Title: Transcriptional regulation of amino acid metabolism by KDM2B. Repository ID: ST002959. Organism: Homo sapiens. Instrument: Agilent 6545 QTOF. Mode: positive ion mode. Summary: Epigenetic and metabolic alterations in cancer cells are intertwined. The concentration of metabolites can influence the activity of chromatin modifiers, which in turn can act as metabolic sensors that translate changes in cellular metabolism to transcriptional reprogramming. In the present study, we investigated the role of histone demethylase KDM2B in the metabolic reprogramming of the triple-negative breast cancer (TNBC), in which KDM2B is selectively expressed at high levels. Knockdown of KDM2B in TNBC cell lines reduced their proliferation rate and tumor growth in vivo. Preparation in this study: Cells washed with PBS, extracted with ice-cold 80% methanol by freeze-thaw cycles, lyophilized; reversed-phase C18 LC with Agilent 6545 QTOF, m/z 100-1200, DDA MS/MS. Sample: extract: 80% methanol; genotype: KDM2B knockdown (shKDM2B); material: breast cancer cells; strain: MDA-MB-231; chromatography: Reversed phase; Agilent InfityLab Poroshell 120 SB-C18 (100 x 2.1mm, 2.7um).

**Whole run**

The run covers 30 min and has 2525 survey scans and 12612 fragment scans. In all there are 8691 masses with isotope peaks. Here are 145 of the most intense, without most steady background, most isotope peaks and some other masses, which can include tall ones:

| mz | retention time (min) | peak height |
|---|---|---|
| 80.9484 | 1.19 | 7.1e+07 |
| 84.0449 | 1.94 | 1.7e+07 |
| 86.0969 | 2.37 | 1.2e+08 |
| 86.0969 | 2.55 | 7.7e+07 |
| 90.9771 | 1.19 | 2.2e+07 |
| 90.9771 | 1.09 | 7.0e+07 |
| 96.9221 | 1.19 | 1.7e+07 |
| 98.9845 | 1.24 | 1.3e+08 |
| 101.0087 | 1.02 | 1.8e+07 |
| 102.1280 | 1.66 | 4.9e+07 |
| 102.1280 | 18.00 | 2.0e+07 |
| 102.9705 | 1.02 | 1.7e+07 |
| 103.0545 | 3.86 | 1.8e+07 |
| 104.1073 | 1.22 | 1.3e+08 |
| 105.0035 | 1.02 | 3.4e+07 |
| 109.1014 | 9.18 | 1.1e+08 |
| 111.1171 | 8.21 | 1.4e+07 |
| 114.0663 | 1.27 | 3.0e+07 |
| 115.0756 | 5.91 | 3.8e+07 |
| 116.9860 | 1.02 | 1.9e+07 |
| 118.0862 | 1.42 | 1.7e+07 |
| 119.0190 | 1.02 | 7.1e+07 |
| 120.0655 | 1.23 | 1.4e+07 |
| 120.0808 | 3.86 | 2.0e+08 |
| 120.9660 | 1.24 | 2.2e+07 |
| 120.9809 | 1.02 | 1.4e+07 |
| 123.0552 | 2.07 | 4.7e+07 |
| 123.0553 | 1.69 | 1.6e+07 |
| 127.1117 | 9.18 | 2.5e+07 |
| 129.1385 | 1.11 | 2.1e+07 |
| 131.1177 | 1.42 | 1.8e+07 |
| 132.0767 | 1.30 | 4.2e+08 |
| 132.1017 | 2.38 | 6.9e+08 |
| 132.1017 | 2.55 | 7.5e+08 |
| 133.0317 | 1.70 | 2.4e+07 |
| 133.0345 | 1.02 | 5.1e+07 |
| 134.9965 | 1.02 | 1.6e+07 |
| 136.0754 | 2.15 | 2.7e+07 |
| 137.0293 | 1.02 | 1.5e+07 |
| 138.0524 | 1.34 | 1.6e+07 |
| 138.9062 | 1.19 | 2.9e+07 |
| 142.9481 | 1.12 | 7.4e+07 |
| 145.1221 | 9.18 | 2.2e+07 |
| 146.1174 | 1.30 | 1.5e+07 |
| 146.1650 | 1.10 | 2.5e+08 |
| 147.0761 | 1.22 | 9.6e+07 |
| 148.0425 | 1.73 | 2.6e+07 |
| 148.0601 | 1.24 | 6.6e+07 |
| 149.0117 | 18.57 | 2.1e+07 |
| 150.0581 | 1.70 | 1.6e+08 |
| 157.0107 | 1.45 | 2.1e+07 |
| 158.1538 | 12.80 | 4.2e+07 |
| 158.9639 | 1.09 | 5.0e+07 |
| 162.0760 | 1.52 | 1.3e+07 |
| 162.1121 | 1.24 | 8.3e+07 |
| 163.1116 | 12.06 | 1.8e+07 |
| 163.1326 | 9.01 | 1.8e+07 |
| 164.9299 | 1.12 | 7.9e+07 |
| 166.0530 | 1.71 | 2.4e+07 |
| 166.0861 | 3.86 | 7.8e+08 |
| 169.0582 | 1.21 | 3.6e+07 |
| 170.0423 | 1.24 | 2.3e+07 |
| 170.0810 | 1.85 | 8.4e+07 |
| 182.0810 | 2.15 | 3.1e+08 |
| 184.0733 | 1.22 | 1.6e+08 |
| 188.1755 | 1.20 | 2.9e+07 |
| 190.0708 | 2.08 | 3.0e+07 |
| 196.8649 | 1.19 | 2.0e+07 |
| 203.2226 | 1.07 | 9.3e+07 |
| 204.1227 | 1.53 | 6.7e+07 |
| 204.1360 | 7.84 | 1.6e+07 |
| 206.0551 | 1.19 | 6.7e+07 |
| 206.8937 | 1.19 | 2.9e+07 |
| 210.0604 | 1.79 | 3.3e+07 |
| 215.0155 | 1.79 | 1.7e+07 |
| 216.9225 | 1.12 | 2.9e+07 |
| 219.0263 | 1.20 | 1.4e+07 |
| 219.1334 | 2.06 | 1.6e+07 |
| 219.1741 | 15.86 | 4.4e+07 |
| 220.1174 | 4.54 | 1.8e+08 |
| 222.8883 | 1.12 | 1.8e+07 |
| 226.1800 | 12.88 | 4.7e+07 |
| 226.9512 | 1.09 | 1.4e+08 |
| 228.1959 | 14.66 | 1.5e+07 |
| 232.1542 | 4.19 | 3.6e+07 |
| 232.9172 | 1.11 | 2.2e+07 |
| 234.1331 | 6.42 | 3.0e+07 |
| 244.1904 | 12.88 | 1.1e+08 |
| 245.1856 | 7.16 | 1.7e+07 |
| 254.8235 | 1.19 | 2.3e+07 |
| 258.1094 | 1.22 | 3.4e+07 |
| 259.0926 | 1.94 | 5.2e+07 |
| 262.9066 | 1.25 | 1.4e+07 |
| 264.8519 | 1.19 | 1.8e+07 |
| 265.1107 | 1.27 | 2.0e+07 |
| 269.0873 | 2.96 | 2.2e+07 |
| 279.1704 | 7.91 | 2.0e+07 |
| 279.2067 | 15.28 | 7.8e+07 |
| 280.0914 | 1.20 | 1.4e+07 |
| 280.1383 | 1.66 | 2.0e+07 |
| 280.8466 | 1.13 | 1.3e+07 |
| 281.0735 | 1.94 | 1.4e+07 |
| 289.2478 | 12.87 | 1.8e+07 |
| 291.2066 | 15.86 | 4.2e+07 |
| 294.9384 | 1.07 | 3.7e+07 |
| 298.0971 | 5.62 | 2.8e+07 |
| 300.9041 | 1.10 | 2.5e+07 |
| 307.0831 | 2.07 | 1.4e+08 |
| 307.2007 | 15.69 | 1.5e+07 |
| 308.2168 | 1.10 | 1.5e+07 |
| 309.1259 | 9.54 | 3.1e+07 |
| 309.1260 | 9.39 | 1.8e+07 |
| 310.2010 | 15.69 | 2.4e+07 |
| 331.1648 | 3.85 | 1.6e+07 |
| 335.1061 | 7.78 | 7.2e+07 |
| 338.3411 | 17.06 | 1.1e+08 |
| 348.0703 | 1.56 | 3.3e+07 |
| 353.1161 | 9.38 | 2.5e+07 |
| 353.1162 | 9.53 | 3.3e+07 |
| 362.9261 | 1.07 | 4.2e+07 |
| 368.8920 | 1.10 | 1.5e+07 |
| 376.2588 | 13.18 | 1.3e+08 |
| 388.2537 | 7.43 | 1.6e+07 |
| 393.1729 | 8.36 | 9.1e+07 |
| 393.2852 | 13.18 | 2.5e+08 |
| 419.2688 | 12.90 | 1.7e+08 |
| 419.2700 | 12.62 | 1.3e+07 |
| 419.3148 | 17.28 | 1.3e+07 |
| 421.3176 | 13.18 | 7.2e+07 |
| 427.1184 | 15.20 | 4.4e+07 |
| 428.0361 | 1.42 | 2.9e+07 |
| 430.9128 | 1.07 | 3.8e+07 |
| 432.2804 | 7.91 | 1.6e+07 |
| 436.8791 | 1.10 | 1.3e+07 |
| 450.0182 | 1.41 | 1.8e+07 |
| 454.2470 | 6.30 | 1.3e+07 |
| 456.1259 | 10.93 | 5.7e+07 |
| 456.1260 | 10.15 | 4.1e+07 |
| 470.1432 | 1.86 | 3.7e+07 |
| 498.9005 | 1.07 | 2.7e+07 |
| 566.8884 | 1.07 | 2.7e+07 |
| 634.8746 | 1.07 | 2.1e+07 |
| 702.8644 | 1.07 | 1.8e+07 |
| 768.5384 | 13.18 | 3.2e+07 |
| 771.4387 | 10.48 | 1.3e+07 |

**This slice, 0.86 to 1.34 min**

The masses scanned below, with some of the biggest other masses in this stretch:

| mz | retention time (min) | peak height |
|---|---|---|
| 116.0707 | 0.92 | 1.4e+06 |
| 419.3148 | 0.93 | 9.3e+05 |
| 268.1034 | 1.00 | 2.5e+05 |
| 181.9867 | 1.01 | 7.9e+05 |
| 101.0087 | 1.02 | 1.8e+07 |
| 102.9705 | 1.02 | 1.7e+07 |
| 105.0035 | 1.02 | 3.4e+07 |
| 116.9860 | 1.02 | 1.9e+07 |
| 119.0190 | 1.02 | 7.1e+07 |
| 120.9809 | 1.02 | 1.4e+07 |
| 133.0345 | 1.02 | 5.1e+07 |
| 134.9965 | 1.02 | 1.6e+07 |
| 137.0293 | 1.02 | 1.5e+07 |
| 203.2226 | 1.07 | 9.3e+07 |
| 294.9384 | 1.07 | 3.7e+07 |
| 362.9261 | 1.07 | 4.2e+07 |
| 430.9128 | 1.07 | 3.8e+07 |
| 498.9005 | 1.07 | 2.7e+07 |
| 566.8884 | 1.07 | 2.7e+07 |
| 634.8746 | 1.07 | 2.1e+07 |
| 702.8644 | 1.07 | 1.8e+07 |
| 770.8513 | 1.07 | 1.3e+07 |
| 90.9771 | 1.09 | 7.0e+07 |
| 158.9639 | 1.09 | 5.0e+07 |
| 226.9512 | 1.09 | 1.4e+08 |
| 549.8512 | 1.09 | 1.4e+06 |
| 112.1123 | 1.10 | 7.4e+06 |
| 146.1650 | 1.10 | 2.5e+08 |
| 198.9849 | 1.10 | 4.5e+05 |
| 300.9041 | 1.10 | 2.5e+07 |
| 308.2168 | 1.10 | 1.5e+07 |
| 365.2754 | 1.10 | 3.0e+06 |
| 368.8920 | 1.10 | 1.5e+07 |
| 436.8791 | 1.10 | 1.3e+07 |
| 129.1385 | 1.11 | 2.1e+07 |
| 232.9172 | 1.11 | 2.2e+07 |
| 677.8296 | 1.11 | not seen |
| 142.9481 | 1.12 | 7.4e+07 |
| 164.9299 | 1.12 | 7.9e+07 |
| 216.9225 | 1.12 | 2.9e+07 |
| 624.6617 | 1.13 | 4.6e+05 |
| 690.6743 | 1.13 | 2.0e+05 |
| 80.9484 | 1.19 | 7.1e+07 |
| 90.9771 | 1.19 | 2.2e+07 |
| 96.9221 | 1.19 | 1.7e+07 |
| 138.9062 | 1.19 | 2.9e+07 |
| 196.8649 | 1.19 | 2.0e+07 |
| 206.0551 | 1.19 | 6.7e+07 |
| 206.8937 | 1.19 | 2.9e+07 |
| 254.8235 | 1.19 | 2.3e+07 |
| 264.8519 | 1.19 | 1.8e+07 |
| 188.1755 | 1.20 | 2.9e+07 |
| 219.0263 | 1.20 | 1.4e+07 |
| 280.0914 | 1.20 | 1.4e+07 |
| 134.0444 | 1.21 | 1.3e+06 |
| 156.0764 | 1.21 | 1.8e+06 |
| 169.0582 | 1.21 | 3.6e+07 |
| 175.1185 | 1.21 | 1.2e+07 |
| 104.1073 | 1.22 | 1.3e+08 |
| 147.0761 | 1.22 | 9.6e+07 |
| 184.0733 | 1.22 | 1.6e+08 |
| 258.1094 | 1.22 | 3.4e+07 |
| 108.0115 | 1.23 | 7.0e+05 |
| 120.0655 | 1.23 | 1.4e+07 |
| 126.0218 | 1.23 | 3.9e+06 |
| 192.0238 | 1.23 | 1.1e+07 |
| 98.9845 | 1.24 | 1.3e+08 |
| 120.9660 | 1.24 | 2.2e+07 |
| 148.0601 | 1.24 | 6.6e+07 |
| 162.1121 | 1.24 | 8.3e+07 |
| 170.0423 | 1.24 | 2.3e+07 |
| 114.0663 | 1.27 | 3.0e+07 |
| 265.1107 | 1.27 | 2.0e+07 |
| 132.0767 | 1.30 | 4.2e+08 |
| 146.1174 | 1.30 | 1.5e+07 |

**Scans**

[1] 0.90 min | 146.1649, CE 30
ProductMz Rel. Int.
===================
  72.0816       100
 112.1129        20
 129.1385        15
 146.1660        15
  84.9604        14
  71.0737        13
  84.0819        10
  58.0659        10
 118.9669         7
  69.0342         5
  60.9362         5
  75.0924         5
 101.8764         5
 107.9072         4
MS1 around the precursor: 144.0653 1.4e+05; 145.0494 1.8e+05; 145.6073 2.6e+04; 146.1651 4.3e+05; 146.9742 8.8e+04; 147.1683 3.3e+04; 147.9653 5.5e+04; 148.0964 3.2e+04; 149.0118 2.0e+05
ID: C7H19N3, seen as [M+H]+; assigned to spermidine, NCCCCNCCCN. Estimated probability 0.91.
Chance of each structure for C7H19N3 [M+H]+:
spermidine, NCCCCNCCCN (0.91)
other (0.09)
Annotated peaks:
146.1660: C7H20N3+ precursor
129.1385: C7H17N2+
75.0924: C3H11N2+
72.0816: C4H10N+ (piece *CCCCN)
58.0659: C3H8N+

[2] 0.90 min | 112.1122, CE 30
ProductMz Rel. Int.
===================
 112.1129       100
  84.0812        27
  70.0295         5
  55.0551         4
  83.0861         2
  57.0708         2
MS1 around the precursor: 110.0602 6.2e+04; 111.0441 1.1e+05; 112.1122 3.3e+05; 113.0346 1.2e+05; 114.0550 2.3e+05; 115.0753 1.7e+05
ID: The ion is C7H14N+. May be an in-source fragment. Estimated probability 0.99.
Annotated peaks:
112.1129: C7H14N+ precursor
84.0812: C5H10N+
83.0861: C6H11+
57.0708: C4H9+
55.0551: C4H7+

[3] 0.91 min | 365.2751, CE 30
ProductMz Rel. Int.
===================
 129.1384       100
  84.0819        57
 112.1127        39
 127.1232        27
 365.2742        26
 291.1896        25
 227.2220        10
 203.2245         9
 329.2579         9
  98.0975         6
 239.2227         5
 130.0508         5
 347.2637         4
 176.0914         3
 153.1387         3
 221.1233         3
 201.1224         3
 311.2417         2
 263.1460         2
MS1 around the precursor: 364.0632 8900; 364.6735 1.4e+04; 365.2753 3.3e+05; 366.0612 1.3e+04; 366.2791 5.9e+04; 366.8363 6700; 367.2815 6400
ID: Ion C16H37N4O5+, likely [M+H]+ of C16H36N4O5; structure open. Estimated probability 0.99. Class: Organooxygen compounds.
Annotated peaks:
365.2742: C16H37N4O5+ precursor
203.2245: C10H27N4+
130.0508: C5H8NO3+
129.1384: C7H17N2+
127.1232: C7H15N2+
112.1127: C7H14N+
98.0975: C6H12N+
84.0819: C5H10N+

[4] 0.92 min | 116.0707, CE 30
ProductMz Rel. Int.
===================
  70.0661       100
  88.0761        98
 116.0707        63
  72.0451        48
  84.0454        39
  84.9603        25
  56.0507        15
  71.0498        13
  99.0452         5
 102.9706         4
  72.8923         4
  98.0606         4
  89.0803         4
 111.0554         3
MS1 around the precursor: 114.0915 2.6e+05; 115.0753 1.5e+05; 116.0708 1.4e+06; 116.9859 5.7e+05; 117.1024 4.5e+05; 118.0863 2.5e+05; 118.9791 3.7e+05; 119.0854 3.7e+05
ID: Ion C5H10NO2+, likely [M+H]+ of C5H9NO2; structure open. Estimated probability 0.77.
Annotated peaks:
116.0707: C5H10NO2+ precursor
99.0452: C5H7O2+
88.0761: C4H10NO+
84.0454: C4H6NO+
72.0451: C3H6NO+
71.0498: C4H7O+
70.0661: C4H8N+
56.0507: C3H6N+

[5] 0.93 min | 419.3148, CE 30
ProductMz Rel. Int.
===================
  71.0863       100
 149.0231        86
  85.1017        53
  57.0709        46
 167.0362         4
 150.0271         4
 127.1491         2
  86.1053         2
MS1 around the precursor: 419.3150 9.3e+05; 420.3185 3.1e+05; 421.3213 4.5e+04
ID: Ion C26H43O4+, likely [M+H]+ of C26H42O4; structure open. The call may need more than this one scan. Estimated probability 0.71.
Annotated peaks:
149.0231: C8H5O3+
85.1017: C6H13+
71.0863: C5H11+
57.0709: C4H9+

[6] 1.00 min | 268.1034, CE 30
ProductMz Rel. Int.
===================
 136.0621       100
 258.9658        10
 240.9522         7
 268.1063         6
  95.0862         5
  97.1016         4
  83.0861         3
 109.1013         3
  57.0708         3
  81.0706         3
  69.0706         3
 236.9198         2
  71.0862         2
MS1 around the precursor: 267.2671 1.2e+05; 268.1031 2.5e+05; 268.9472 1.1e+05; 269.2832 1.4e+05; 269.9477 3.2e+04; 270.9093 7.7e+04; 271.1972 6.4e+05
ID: Likely Adenosine, Nc1ncnc2c1ncn2C1OC(CO)C(O)C1O or a close isomer (C10H13N5O4, [M+H]+). Estimated probability 0.79.
Chance of each structure for C10H13N5O4 [M+H]+:
Adenosine, Nc1ncnc2c1ncn2C1OC(CO)C(O)C1O (0.39)
other (0.61)
Annotated peaks:
268.1063: C10H14N5O4+ precursor
136.0621: C5H6N5+
95.0862: C7H11+

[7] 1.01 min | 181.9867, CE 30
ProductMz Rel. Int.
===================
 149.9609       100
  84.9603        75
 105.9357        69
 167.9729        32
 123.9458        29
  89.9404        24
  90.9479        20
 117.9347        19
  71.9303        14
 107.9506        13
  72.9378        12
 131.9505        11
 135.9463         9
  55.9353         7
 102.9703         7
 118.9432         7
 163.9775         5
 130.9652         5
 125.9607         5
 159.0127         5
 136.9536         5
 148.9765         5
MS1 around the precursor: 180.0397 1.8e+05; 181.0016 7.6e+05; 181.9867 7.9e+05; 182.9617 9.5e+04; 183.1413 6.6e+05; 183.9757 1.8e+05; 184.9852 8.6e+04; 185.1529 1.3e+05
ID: Reads as inorganic or metal-containing ion. Estimated probability 0.80.

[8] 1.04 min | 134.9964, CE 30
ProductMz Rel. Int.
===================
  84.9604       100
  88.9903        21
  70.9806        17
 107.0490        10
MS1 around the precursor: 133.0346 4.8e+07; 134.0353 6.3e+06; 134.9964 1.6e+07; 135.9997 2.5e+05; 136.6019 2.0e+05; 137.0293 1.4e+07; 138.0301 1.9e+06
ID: Reads as inorganic or metal-containing ion. A better scan would help confirm this. Estimated probability 0.78.

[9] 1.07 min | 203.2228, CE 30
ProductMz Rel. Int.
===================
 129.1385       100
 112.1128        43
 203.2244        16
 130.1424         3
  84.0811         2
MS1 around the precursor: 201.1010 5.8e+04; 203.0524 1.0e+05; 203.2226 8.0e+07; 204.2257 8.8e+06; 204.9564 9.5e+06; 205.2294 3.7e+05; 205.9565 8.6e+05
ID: C10H26N4, seen as [M+H]+; assigned to Spermine, NCCCNCCCCNCCCN. Estimated probability 0.91. Class: Organonitrogen compounds.
Chance of each structure for C10H26N4 [M+H]+:
Spermine, NCCCNCCCCNCCCN (0.91)
other (0.09)
Annotated peaks:
203.2244: C10H27N4+ precursor
129.1385: C7H17N2+ (piece *CCCCNCCCN)

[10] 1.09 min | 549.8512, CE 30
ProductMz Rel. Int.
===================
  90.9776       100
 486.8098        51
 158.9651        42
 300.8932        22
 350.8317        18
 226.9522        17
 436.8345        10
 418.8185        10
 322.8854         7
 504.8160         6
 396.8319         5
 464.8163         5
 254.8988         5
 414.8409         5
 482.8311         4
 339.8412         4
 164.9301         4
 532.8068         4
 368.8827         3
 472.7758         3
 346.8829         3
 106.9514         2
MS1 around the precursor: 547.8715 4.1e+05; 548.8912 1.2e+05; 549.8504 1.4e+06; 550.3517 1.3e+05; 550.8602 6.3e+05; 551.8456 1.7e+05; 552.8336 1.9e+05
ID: Reads as inorganic or metal-containing ion. Estimated probability 0.65.

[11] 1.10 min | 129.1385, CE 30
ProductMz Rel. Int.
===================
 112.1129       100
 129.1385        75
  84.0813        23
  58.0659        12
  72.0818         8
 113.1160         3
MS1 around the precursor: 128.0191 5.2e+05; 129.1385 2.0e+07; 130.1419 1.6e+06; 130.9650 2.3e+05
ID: This mass peaks at the same time as that of scan 1, and the two masses fit one molecule, C7H19N3, as [M+H]+ there and [M+H-NH3]+ here. The ion is then C7H17N2+.
Annotated peaks:
129.1385: C7H17N2+ precursor
112.1129: C7H14N+
84.0813: C5H10N+
72.0818: C4H10N+
58.0659: C3H8N+

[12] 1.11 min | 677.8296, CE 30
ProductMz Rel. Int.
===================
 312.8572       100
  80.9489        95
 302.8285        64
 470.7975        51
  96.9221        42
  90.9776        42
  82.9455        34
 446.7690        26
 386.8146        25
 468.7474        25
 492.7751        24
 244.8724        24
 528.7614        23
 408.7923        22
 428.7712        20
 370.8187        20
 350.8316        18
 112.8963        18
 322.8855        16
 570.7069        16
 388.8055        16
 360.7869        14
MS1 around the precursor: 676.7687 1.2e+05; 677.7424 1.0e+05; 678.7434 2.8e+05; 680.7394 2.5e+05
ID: Reads as inorganic or metal-containing ion. Estimated probability 0.65.

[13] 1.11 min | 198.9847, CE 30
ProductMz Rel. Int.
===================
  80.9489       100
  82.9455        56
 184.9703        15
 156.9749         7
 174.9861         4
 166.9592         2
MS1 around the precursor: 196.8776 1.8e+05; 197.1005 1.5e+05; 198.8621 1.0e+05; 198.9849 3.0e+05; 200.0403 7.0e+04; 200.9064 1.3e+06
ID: Reads as inorganic or metal-containing ion. Estimated probability 0.65.

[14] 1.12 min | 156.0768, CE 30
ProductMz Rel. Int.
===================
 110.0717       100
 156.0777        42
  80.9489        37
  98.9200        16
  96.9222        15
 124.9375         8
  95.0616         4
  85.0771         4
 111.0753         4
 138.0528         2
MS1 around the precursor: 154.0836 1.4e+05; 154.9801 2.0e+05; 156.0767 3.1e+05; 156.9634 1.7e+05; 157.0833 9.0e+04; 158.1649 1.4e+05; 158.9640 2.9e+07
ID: Tentatively histidine, NC(Cc1c[nH]cn1)C(=O)O (C6H9N3O2, [M+H]+). Estimated probability 0.69.
Chance of each structure for C6H9N3O2 [M+H]+:
histidine, NC(Cc1c[nH]cn1)C(=O)O (0.69)
2-(2-amino-1H-imidazol-5-yl)propanoic acid, CC(C(=O)O)c1cnc(N)[nH]1 (0.04)
other (0.27)
Annotated peaks:
156.0777: C6H10N3O2+ precursor
110.0717: C5H8N3+
95.0616: C5H7N2+
85.0771: C4H9N2+

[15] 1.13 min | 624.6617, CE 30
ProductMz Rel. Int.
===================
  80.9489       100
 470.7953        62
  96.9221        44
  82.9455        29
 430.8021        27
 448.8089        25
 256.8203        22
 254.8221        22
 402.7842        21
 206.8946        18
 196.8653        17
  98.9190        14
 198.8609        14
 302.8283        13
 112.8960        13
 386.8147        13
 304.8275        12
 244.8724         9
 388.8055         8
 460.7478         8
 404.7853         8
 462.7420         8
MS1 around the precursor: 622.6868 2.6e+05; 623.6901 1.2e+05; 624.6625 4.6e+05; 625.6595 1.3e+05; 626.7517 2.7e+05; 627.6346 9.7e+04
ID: Reads as inorganic or metal-containing ion. Estimated probability 0.65.

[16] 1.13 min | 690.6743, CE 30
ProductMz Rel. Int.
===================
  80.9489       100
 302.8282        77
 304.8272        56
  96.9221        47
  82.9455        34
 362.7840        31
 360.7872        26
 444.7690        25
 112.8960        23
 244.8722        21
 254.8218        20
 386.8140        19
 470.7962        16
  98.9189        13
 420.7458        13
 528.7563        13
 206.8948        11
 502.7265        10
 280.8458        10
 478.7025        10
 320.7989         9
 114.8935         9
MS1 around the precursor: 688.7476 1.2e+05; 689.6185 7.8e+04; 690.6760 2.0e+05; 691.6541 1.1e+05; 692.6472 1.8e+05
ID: Reads as inorganic or metal-containing ion. Estimated probability 0.65.

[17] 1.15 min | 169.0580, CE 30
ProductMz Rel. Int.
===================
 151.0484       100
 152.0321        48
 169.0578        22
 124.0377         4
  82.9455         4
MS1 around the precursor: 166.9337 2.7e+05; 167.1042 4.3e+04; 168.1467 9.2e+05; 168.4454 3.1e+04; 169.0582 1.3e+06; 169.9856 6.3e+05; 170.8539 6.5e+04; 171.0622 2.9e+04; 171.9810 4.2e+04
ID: C5H10N2O3, seen as [M+Na]+; assigned to Glutamine, NC(=O)CCC(N)C(=O)O. Estimated probability 0.94. Class: Carboxylic acids and derivatives.
Chance of each structure for C5H10N2O3 [M+Na]+:
Glutamine, NC(=O)CCC(N)C(=O)O (0.94)
other (0.06)
Annotated peaks:
169.0578: C5H10N2NaO3+ precursor
152.0321: C5H7NNaO3+
151.0484: C5H8N2NaO2+

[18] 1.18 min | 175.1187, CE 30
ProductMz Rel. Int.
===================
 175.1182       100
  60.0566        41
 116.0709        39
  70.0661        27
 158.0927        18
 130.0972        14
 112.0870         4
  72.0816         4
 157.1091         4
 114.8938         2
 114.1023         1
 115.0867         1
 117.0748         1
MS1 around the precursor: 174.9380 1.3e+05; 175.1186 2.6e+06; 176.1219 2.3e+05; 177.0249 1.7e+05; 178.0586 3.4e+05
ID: Neutral formula C6H14N4O2 ([M+H]+); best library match Arginine, SMILES N=C(N)NCCCC(N)C(=O)O.
Annotated peaks:
175.1182: C6H15N4O2+ precursor
158.0927: C6H12N3O2+
157.1091: C6H13N4O+
130.0972: C5H12N3O+
116.0709: C5H10NO2+ (piece *CCCC(N)C(=O)O)
115.0867: C5H11N2O+
114.1023: C5H12N3+
112.0870: C5H10N3+
72.0816: C4H10N+
70.0661: C4H8N+

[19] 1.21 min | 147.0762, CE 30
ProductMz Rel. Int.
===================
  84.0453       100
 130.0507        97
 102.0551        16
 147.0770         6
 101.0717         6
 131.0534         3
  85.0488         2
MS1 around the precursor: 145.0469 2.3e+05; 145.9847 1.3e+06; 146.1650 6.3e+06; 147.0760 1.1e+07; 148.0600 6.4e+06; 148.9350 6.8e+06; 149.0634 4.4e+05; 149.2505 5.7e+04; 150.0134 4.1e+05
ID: Appears at about the same time as scan 17, and the two masses fit one molecule, C5H10N2O3, as [M+Na]+ there and [M+H]+ here. C5H10N2O3, seen as [M+H]+; assigned to Glutamine, NC(=O)CCC(N)C(=O)O. Estimated probability 0.91. Class: Carboxylic acids and derivatives.
Chance of each structure for C5H10N2O3 [M+H]+:
Glutamine, NC(=O)CCC(N)C(=O)O (0.91)
other (0.09)
Annotated peaks:
147.0770: C5H11N2O3+ precursor
130.0507: C5H8NO3+
102.0551: C4H8NO2+
101.0717: C4H9N2O+
84.0453: C4H6NO+

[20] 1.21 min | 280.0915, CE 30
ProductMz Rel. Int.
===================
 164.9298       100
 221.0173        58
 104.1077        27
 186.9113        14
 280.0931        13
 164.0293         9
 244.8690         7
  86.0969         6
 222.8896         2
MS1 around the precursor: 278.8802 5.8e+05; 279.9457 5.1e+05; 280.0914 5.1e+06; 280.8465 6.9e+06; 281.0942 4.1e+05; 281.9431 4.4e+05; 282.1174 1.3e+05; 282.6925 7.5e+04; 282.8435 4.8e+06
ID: The ion is C8H20NNaO6P+. Some main peaks are unassigned, so the spectrum may be mixed. The spectrum may be mixed.

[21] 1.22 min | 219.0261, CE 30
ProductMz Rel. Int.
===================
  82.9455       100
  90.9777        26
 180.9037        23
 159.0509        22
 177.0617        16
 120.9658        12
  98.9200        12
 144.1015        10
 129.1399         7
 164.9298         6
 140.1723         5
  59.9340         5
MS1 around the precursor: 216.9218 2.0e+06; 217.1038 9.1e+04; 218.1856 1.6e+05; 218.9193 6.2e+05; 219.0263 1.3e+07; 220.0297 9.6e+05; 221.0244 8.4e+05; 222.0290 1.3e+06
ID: Reads as inorganic or metal-containing ion. A better scan would help confirm this. Estimated probability 0.78.

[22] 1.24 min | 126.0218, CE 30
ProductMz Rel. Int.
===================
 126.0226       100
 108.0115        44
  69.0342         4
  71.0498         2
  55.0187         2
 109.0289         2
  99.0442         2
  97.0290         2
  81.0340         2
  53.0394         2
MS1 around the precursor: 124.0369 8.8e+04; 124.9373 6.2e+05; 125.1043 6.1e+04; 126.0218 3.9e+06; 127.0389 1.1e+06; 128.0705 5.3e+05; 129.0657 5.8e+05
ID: C2H7NO3S, seen as [M+H]+; assigned to Taurine, NCCS(=O)(=O)O. Estimated probability 0.96. Class: Organic sulfonic acids and derivatives.
Chance of each structure for C2H7NO3S [M+H]+:
Taurine, NCCS(=O)(=O)O (0.96)
other (0.04)
Annotated peaks:
126.0226: C2H8NO3S+ precursor
108.0115: C2H6NO2S+

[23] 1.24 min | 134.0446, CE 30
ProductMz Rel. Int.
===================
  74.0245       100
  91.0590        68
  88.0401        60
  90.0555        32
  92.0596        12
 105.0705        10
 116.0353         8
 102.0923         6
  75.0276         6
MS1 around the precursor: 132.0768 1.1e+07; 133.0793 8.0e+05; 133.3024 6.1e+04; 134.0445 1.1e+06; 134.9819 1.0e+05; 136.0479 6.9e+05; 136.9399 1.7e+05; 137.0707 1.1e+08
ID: Likely Aspartic acid, NC(CC(=O)O)C(=O)O (C4H7NO4, [M+H]+). Estimated probability 0.76.
Chance of each structure for C4H7NO4 [M+H]+:
Aspartic acid, NC(CC(=O)O)C(=O)O (0.76)
2-acetyloxy-2-aminoacetic acid, CC(=O)OC(N)C(=O)O (0.03)
other (0.21)
Annotated peaks:
116.0353: C4H6NO3+
90.0555: C3H8NO2+
88.0401: C3H6NO2+
74.0245: C2H4NO2+

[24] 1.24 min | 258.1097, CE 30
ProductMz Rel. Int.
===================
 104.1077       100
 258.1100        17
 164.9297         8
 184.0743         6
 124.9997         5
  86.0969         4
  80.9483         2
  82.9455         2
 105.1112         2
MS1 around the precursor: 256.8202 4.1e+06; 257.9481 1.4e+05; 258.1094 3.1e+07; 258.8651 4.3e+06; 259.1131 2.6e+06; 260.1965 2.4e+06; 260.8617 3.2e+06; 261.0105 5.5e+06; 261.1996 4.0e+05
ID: Level 2: Glycero-3-phosphocholine | C8H20NO6P | [M+H]+ | C[N+](C)(C)CCOP(=O)([O-])OCC(O)CO Regioisomers cannot be ruled out by MS2.
Annotated peaks:
258.1100: C8H21NO6P+ precursor
184.0743: C5H15NO4P+
124.9997: C2H6O4P+
104.1077: C5H14NO+
86.0969: C5H12N+

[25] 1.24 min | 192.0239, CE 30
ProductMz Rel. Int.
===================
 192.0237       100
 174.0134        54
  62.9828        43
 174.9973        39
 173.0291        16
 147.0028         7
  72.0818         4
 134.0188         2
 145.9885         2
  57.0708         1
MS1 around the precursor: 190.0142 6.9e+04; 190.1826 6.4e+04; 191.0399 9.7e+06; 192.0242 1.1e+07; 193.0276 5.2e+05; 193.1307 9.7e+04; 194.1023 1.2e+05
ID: Neutral losses: NH3 to 174.9973, H2O to 174.0134, CH3NO to 147.0028, C5H7NO3 to 62.9828. No formula scored well. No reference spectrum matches.

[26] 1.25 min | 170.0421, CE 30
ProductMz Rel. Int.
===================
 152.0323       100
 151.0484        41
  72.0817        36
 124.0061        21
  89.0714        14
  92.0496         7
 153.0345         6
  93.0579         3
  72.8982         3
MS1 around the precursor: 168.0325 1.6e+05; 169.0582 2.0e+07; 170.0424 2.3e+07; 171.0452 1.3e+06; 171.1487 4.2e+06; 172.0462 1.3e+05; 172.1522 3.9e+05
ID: Likely glutamic acid, NC(CCC(=O)O)C(=O)O (C5H9NO4, [M+Na]+).

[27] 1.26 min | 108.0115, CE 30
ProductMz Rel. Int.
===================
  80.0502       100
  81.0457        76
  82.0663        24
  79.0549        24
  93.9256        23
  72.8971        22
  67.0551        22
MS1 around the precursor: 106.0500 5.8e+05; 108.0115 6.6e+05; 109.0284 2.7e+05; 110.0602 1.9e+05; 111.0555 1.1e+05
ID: Comes out with scan 22, whose fragments include this mass, so it may be a piece formed before the scan. Without that clue: Best ion formula, uncertain: C2H6NO2S+. This ion alone may not settle the call. Some main peaks are unassigned, so the spectrum may be mixed.

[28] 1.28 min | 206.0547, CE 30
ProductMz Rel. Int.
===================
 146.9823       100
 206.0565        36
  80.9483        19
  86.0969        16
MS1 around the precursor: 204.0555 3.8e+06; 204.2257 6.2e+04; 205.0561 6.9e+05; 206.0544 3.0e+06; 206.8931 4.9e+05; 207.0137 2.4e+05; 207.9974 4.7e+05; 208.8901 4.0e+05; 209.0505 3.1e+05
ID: Likely Phosphocholine, C[N+](C)(C)CCOP(=O)([O-])O (C5H14NO4P, [M+Na]+). Estimated probability 0.73. Class: Organic phosphoric acids and derivatives.
Chance of each structure for C5H14NO4P [M+Na]+:
Phosphocholine, C[N+](C)(C)CCOP(=O)([O-])O (0.73)
other (0.27)
Annotated peaks:
206.0565: C5H14NNaO4P+ precursor
146.9823: C2H5NaO4P+
86.0969: C5H12N+

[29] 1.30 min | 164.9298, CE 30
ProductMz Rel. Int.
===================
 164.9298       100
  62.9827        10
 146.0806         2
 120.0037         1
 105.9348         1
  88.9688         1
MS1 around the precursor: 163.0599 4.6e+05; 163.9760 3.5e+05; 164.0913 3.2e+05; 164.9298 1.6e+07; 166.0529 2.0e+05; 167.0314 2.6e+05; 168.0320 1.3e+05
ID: Reads as inorganic or metal-containing ion. Estimated probability 0.80.

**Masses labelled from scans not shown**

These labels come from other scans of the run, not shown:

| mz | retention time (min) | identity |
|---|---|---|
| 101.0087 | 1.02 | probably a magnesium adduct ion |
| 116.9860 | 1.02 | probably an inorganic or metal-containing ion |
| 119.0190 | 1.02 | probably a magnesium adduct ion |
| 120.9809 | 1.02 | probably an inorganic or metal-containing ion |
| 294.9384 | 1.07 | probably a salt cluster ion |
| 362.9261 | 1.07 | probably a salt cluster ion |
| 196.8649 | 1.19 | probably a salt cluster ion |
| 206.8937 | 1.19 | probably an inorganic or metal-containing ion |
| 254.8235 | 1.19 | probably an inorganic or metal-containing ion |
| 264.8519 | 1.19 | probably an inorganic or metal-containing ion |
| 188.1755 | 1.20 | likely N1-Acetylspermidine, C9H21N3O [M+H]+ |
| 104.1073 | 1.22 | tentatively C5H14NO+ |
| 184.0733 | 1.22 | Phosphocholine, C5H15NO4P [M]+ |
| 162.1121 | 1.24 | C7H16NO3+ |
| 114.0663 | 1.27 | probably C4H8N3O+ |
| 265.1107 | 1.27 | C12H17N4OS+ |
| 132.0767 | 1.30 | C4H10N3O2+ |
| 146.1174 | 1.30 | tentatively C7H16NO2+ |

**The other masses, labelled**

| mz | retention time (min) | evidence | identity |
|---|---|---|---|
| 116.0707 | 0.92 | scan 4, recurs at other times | probably C5H9NO2 [M+H]+ (perhaps background, or a peak's tail) |
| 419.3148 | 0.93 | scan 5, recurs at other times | probably C26H42O4 [M+H]+ (perhaps background, or a peak's tail) |
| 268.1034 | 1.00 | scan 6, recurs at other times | likely Adenosine or an isomer, C10H13N5O4 [M+H]+ (perhaps background, or a peak's tail) |
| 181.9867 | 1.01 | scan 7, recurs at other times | probably an inorganic or metal-containing ion (perhaps background, or a peak's tail) |
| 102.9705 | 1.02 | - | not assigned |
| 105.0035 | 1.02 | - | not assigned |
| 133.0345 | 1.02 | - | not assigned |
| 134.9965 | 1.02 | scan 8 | probably an inorganic or metal-containing ion |
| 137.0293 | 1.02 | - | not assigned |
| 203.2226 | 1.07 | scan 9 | Spermine, C10H26N4 [M+H]+ |
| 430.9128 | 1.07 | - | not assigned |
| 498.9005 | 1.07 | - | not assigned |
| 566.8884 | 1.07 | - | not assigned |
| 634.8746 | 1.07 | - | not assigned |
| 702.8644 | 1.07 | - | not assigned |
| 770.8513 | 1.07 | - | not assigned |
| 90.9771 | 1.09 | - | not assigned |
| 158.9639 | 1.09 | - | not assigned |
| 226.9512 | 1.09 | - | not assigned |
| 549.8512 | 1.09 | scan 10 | probably an inorganic or metal-containing ion |
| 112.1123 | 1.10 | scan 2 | C7H14N+ |
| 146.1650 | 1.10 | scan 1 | spermidine, C7H19N3 [M+H]+ |
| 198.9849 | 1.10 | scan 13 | probably an inorganic or metal-containing ion |
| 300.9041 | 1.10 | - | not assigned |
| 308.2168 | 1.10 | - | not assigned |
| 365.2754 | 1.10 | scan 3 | probably C16H36N4O5 [M+H]+ |
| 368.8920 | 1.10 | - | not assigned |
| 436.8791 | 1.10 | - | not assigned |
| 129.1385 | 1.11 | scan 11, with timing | probably [M+H-NH3]+ of the molecule that gives 146.1650 (spermidine) |
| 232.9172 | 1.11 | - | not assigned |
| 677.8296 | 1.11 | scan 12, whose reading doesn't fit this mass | not assigned |
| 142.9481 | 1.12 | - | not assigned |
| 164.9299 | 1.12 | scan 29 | probably an inorganic or metal-containing ion |
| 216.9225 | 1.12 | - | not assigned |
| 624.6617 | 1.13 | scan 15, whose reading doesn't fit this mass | not assigned |
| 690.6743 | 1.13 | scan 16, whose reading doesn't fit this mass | not assigned |
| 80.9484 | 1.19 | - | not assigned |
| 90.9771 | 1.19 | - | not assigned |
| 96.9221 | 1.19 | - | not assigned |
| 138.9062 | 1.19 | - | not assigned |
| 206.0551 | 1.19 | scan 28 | likely Phosphocholine, C5H14NO4P [M+Na]+ |
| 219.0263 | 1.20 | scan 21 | probably an inorganic or metal-containing ion |
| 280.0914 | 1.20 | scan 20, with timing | probably [M+Na]+ of the molecule that gives 258.1094 (putatively Glycero-3-phosphocholine) |
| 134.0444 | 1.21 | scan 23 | likely Aspartic acid, C4H7NO4 [M+H]+ |
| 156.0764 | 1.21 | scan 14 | tentatively histidine, C6H9N3O2 [M+H]+ |
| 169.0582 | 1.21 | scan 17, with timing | probably [M+Na]+ of the molecule that gives 147.0761 (Glutamine) |
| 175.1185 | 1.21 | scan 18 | putatively Arginine, C6H14N4O2 [M+H]+ |
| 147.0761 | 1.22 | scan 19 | Glutamine, C5H10N2O3 [M+H]+ |
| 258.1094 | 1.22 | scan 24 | putatively Glycero-3-phosphocholine, C8H20NO6P [M+H]+ |
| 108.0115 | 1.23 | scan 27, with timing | C2H6NO2S+, probably an in-source fragment of the molecule that gives 126.0218 (Taurine) |
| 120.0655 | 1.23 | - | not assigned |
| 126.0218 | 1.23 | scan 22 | Taurine, C2H7NO3S [M+H]+ |
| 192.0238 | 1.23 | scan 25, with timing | probably [M+2Na-H]+ of the molecule that gives 170.0423 (likely glutamic acid) |
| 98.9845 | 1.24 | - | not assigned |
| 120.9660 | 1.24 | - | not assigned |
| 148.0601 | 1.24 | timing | probably [M+H]+ of the molecule that gives 170.0423 (likely glutamic acid) |
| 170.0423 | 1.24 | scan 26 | likely glutamic acid, C5H9NO4 [M+Na]+ |

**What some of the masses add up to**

- At 1.10 min, 2 masses probably come from one molecule, spermidine (C7H19N3): 146.1650 [M+H]+ and 129.1385 [M+H-NH3]+.
- At 1.22 min, 2 masses probably come from one molecule, Glutamine (C5H10N2O3): 147.0761 [M+H]+ and 169.0582 [M+Na]+.
- At 1.22 min, 2 masses probably come from one molecule, putatively Glycero-3-phosphocholine (C8H20NO6P): 258.1094 [M+H]+ and 280.0914 [M+Na]+.
- At 1.23 min, 2 masses probably come from one molecule, Taurine (C2H7NO3S): 126.0218 [M+H]+ and 108.0115 fragment.
- At 1.24 min, 3 masses probably come from one molecule, likely glutamic acid (C5H9NO4): 170.0423 [M+Na]+, 148.0601 [M+H]+ and 192.0238 [M+2Na-H]+.